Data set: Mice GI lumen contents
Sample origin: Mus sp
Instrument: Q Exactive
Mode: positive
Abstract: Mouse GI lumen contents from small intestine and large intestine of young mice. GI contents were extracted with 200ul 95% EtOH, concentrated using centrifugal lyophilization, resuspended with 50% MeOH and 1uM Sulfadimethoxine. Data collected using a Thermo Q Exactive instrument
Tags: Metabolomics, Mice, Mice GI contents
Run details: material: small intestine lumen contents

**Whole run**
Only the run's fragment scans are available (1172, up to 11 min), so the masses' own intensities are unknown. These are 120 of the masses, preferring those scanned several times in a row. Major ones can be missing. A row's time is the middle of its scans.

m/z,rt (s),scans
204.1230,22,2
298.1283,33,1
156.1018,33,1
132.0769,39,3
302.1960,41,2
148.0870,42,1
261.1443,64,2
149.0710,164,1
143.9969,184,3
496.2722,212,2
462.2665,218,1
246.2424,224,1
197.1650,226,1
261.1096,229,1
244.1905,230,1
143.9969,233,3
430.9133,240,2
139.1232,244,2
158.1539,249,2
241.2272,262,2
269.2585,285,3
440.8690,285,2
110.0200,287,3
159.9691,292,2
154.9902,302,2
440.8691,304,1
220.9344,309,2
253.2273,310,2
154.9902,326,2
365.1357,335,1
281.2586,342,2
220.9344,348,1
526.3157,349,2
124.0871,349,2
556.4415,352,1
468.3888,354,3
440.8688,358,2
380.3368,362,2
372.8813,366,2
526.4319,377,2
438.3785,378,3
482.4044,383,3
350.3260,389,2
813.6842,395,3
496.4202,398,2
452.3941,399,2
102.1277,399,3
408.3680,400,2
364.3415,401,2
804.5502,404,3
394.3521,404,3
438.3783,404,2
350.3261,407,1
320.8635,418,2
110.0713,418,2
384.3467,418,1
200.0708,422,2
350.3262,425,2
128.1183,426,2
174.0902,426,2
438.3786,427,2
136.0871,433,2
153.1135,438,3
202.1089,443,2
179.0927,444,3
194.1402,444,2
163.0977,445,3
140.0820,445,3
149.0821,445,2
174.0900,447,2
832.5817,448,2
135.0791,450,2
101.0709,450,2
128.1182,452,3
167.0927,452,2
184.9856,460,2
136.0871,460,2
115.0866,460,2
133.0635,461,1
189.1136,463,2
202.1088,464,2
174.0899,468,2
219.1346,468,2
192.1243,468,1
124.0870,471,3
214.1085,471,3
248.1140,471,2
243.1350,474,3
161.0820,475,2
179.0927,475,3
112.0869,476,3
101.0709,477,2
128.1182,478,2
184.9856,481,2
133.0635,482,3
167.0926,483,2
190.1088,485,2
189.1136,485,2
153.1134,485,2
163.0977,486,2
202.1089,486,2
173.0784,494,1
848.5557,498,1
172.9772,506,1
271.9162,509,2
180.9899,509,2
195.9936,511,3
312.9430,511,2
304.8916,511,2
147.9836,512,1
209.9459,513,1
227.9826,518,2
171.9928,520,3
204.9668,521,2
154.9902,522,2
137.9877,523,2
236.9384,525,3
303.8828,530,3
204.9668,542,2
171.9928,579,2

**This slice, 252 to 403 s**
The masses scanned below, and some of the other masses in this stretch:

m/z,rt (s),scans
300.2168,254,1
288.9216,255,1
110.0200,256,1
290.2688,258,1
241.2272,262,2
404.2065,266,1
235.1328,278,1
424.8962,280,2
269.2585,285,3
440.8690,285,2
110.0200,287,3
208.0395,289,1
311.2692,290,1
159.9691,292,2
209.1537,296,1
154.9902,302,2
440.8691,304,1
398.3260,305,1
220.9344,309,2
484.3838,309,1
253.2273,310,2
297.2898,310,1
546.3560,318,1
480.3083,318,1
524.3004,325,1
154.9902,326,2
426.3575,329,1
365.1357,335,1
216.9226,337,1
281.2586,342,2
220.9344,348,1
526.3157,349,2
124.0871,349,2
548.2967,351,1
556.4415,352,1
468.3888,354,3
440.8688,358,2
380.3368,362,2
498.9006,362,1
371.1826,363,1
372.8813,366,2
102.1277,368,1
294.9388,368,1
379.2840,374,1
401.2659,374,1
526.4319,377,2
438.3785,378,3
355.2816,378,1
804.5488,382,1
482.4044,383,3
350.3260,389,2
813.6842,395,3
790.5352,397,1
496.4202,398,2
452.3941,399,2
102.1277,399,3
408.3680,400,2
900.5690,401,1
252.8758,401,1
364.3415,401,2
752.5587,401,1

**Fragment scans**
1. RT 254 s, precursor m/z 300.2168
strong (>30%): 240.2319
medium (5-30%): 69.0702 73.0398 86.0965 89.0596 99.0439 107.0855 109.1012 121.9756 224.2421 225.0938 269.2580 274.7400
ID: Best ion formula, uncertain: C16H30NO4+. The call may need more than this one scan.
Peak formulas, by exact mass: 69.0702 C5H9+; 86.0965 C5H12N+; 99.0439 C5H7O2+; 107.0855 C8H11+; 109.1012 C8H13+

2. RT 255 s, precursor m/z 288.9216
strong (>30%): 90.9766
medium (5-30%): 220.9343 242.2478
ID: Reads as inorganic or metal-containing ion.

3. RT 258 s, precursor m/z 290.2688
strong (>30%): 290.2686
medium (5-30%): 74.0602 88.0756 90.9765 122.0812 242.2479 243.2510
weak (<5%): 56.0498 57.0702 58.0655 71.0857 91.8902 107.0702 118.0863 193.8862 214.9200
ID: Likely formula C16H35NO3 ([M+H]+, ion C16H36NO3+). Likely class: Organonitrogen compounds.
Peak formulas, by exact mass: 56.0498 C3H6N+; 57.0702 C4H9+; 58.0655 C3H8N+; 71.0857 C5H11+; 74.0602 C3H8NO+; 88.0756 C4H10NO+; 107.0702 C4H11O3+; 118.0863 C5H12NO2+; 122.0812 C4H12NO3+; 242.2479 C15H32NO+ (loss of CH4O2); 290.2686 C16H36NO3+ (precursor)
Ranked candidates for C16H35NO3 [M+H]+: N,N-bis(2-hydroxyethyl)dodecan-1-amine oxide, CCCCCCCCCCCC[N+]([O-])(CCO)CCO 0.49; not listed 0.51

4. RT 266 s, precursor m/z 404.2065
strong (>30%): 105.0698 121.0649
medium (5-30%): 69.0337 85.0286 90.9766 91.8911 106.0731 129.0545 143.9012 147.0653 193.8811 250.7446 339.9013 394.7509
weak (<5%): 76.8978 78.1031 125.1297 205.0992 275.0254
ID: Tentatively Cc1ccc(C2OC3COC(c4ccc(C)cc4)OC3C(C(O)CO)O2)cc1 (C22H26O6, [M+NH4]+). A better scan would help confirm this.
Peak formulas, by exact mass: 69.0337 C4H5O+; 85.0286 C4H5O2+; 105.0698 C8H9+; 121.0649 C8H9O+; 129.0545 C6H9O3+; 147.0653 C6H11O4+
Ranked candidates for C22H26O6 [M+NH4]+: Cc1ccc(C2OC3COC(c4ccc(C)cc4)OC3C(C(O)CO)O2)cc1 0.57; not listed 0.43

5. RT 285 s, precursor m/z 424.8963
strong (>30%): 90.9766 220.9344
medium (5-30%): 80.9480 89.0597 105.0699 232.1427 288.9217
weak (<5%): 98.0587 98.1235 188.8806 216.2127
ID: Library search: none. No formula scored well. Small ions: 105.0699 C8H9+, 89.0597 C4H9O2+.

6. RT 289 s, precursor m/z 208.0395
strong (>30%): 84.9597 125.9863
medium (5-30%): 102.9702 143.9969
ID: Reads as inorganic or metal-containing ion.

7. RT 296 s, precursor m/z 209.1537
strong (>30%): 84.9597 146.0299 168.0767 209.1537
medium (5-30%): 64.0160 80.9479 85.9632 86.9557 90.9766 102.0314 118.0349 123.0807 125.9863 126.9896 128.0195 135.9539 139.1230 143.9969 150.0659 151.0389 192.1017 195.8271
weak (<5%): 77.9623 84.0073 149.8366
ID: Best ion formula, uncertain: C13H21O2+. The call may need more than this one scan. Some main peaks are unassigned, so the spectrum may be mixed.

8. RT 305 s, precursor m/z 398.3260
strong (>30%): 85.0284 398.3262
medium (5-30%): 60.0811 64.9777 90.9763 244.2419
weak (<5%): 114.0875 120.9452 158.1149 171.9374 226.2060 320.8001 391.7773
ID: The ion is C23H44NO4+. Likely class: Fatty Acyls. A better scan would help confirm this.
Peak formulas, by exact mass: 60.0811 C3H10N+; 85.0284 C4H5O2+; 398.3262 C23H44NO4+ (precursor)

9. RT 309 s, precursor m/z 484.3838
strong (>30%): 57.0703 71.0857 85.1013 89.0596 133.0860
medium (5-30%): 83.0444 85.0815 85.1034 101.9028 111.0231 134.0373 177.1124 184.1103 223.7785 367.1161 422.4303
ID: [M+NH4]+ of C24H50O8; a weak lead is CCCCCCCCCCOCCOCCOCCOCCOCCOCCOCCO or something close to it. Likely class: Organooxygen compounds.
Peak formulas, by exact mass: 57.0703 C4H9+; 71.0857 C5H11+; 85.1013 C6H13+; 89.0596 C4H9O2+; 133.0860 C6H13O3+; 177.1124 C8H17O4+

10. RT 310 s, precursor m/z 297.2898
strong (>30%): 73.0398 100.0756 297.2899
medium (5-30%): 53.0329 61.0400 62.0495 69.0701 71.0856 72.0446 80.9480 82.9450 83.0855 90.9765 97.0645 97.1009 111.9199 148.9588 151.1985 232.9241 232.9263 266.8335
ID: [M+H]+ of C18H36N2O; a weak lead is [(Z)-heptadec-8-enyl]urea, CCCCCCCCC=CCCCCCCCNC(N)=O or something close to it.
Peak formulas, by exact mass: 69.0701 C5H9+; 71.0856 C5H11+; 72.0446 C3H6NO+; 73.0398 C2H5N2O+; 83.0855 C6H11+; 97.0645 C6H9O+; 97.1009 C7H13+; 100.0756 C5H10NO+; 297.2899 C18H37N2O+ (precursor)

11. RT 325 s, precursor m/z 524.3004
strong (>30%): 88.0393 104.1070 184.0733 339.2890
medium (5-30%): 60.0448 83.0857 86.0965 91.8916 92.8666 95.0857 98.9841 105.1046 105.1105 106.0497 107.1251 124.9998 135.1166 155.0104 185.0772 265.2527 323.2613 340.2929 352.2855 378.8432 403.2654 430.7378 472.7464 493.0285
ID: Likely the lipid LPS 18:1 (C24H46NO9P, [M+H]+).
Peak formulas, by exact mass: 60.0448 C2H6NO+; 83.0857 C6H11+; 86.0965 C5H12N+; 88.0393 C3H6NO2+; 95.0857 C7H11+; 98.9841 H4O4P+; 104.1070 C5H14NO+; 106.0497 C3H8NO3+; 124.9998 C2H6O4P+; 135.1166 C10H15+; 155.0104 C3H8O5P+; 184.0733 C5H15NO4P+; 265.2527 C18H33O+; 339.2890 C21H39O3+; 352.2855 C21H38NO3+

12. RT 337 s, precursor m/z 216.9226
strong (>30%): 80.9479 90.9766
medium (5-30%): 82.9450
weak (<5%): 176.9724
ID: Probably not a sample metabolite as such: salt cluster ion, C2O2ClF3Na3+.

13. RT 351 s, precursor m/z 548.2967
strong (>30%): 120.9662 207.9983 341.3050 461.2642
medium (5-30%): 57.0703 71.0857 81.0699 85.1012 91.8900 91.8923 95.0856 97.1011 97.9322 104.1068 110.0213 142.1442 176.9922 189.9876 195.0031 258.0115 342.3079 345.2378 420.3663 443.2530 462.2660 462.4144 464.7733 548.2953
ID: Tentatively the lipid LPS 18:0 (C24H48NO9P, [M+Na]+).
Peak formulas, by exact mass: 57.0703 C4H9+; 71.0857 C5H11+; 81.0699 C6H9+; 85.1012 C6H13+; 95.0856 C7H11+; 97.1011 C7H13+; 104.1068 C5H14NO+; 110.0213 C3H5NNaO2+; 176.9922 C3H7NaO5P+; 189.9876 C3H6NNaO5P+; 195.0031 C3H9NaO6P+; 207.9983 C3H8NNaO6P+; 341.3050 C21H41O3+; 443.2530 C21H41NaO6P+; 461.2642 C21H43NaO7P+ (loss of C3H5NO2); 548.2953 C24H48NNaO9P+ (precursor)

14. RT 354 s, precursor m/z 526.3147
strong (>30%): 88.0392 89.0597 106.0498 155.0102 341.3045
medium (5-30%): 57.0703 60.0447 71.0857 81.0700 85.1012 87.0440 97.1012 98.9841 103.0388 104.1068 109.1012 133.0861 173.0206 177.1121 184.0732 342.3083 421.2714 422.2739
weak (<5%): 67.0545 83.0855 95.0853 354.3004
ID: Appears at about the same time as scan 13, and the two masses fit one molecule, C24H48NO9P, as [M+Na]+ there and [M+H]+ here. Tentatively the lipid LPS 18:0 (C24H48NO9P, [M+H]+).
Peak formulas, by exact mass: 57.0703 C4H9+; 60.0447 C2H6NO+; 67.0545 C5H7+; 71.0857 C5H11+; 81.0700 C6H9+; 83.0855 C6H11+; 85.1012 C6H13+; 87.0440 C4H7O2+; 88.0392 C3H6NO2+; 89.0597 C4H9O2+; 95.0853 C7H11+; 97.1012 C7H13+; 98.9841 H4O4P+; 103.0388 C4H7O3+; 104.1068 C5H14NO+; 106.0498 C3H8NO3+; 109.1012 C8H13+; 133.0861 C6H13O3+; 155.0102 C3H8O5P+; 173.0206 C3H10O6P+; 177.1121 C8H17O4+; 184.0732 C5H15NO4P+; 341.3045 C21H41O3+; 354.3004 C21H40NO3+; 421.2714 C21H42O6P+

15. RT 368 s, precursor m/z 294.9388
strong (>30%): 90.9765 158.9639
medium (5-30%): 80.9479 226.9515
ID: Reads as salt cluster ion.

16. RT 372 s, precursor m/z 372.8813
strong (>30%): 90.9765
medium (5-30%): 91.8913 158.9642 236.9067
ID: Reads as inorganic or metal-containing ion.

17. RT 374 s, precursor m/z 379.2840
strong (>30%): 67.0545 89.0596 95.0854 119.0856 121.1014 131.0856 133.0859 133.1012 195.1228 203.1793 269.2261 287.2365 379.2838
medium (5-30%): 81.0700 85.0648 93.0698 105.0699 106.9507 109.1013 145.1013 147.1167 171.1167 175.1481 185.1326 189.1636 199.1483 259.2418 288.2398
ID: Tentatively the lipid MG 20:4 (C23H38O4, [M+H]+).
Peak formulas, by exact mass: 67.0545 C5H7+; 81.0700 C6H9+; 85.0648 C5H9O+; 93.0698 C7H9+; 95.0854 C7H11+; 105.0699 C8H9+; 109.1013 C8H13+; 119.0856 C9H11+; 121.1014 C9H13+; 131.0856 C10H11+; 133.1012 C10H13+; 145.1013 C11H13+; 147.1167 C11H15+; 171.1167 C13H15+; 175.1481 C13H19+; 185.1326 C14H17+; 189.1636 C14H21+; 199.1483 C15H19+; 203.1793 C15H23+; 259.2418 C19H31+; 269.2261 C20H29+; 287.2365 C20H31O+ (loss of C3H8O3); 379.2838 C23H39O4+ (precursor)

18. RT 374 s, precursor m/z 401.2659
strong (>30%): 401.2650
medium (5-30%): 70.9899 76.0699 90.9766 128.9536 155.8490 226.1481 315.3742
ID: Elutes with scan 17, and the two masses fit one molecule, C23H38O4, as [M+H]+ there and [M+Na]+ here. That would make the ion C23H38NaO4+.

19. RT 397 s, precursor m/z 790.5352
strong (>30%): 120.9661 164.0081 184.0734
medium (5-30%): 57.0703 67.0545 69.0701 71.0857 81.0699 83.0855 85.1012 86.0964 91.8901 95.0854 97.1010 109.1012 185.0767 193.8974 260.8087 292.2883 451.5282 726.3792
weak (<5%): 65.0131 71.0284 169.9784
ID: Best ion formula, uncertain: C43H78NNaO8P+. Likely class: Glycerophospholipids.
Peak formulas, by exact mass: 57.0703 C4H9+; 67.0545 C5H7+; 69.0701 C5H9+; 71.0857 C5H11+; 81.0699 C6H9+; 83.0855 C6H11+; 85.1012 C6H13+; 86.0964 C5H12N+; 95.0854 C7H11+; 97.1010 C7H13+; 109.1012 C8H13+; 164.0081 C2H8NNaO4P+

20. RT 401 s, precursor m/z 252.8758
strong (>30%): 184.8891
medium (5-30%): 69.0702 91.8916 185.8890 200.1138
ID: Reads as inorganic or metal-containing ion.

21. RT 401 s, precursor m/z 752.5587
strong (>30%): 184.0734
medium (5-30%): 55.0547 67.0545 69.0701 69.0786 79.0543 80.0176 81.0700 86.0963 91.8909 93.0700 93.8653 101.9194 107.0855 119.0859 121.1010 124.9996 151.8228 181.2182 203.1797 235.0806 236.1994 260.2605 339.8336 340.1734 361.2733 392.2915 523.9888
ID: Best ion formula, uncertain: C43H79NO7P+. Likely class: Glycerophospholipids.
Peak formulas, by exact mass: 55.0547 C4H7+; 67.0545 C5H7+; 69.0701 C5H9+; 79.0543 C6H7+; 81.0700 C6H9+; 86.0963 C5H12N+; 93.0700 C7H9+; 107.0855 C8H11+; 119.0859 C9H11+; 121.1010 C9H13+; 124.9996 C2H6O4P+; 184.0734 C5H15NO4P+; 203.1797 C15H23+; 361.2733 C23H37O3+; 392.2915 C20H43NO4P+

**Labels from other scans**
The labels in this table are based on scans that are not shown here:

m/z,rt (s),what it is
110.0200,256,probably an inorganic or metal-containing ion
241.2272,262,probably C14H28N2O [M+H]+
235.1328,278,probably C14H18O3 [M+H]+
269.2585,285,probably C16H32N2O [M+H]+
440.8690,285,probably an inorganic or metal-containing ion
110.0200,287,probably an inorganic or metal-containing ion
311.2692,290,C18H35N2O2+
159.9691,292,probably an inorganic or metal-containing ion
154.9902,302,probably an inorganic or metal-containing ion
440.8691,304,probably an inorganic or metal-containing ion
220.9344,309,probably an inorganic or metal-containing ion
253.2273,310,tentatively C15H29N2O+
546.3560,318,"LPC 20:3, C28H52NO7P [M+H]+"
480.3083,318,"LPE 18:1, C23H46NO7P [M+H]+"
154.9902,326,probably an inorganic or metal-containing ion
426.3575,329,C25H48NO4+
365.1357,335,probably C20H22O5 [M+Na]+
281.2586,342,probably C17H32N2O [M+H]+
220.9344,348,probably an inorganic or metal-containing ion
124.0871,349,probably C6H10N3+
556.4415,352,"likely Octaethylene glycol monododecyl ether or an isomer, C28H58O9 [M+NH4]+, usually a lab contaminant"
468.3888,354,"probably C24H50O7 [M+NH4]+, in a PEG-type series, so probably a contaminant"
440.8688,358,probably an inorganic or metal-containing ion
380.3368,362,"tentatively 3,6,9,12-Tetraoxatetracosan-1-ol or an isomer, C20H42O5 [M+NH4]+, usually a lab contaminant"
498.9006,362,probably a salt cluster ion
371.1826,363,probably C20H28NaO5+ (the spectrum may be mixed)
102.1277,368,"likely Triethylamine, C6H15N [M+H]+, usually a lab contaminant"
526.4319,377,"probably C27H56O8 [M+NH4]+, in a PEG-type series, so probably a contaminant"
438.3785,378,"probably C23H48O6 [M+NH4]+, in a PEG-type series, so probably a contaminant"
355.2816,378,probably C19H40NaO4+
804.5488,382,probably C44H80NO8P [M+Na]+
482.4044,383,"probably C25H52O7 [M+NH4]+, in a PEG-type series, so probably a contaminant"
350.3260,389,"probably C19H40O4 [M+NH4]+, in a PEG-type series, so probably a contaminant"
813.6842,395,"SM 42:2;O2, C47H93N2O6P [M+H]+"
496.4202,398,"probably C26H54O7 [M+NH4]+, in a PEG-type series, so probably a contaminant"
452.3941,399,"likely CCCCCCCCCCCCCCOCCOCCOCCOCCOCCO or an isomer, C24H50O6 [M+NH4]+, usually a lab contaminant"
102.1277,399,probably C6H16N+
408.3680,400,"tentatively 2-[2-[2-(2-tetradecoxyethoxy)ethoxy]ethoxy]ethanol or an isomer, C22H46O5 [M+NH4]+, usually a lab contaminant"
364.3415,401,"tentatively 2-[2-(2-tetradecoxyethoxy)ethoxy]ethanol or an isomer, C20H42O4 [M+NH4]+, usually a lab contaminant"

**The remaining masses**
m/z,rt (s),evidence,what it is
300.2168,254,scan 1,tentatively C16H30NO4+
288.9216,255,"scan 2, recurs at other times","probably an inorganic or metal-containing ion (perhaps background, or a peak's tail)"
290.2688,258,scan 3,probably C16H35NO3 [M+H]+
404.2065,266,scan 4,"tentatively Cc1ccc(C2OC3COC(c4ccc(C)cc4)OC3C(C(O)CO)O2)cc1, C22H26O6 [M+NH4]+"
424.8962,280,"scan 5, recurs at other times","unassigned (perhaps background, or a peak's tail)"
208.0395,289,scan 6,probably an inorganic or metal-containing ion
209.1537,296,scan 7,tentatively C13H21O2+ (the spectrum may be mixed)
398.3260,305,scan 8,probably C23H44NO4+
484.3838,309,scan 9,"tentatively CCCCCCCCCCOCCOCCOCCOCCOCCOCCOCCO or an isomer, C24H50O8 [M+NH4]+, usually a lab contaminant"
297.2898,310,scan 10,"tentatively [(Z)-heptadec-8-enyl]urea or an isomer, C18H36N2O [M+H]+"
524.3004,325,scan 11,"likely LPS 18:1, C24H46NO9P [M+H]+"
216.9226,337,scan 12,probably a salt cluster ion
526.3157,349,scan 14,"tentatively LPS 18:0, C24H48NO9P [M+H]+"
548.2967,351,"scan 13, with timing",probably [M+Na]+ of the molecule that gives 526.3157 (tentatively LPS 18:0)
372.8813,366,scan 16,probably an inorganic or metal-containing ion
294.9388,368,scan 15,probably a salt cluster ion
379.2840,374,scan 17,"tentatively MG 20:4, C23H38O4 [M+H]+"
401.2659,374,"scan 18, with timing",probably [M+Na]+ of the molecule that gives 379.2840 (tentatively MG 20:4)
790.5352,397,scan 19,tentatively C43H78NNaO8P+
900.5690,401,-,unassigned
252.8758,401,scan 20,probably an inorganic or metal-containing ion
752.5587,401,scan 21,tentatively C43H79NO7P+

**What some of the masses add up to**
- At 349 s, 2 masses probably come from one molecule, tentatively LPS 18:0 (C24H48NO9P): 526.3157 [M+H]+ and 548.2967 [M+Na]+.
- At 374 s, 2 masses probably come from one molecule, tentatively MG 20:4 (C23H38O4): 379.2840 [M+H]+ and 401.2659 [M+Na]+.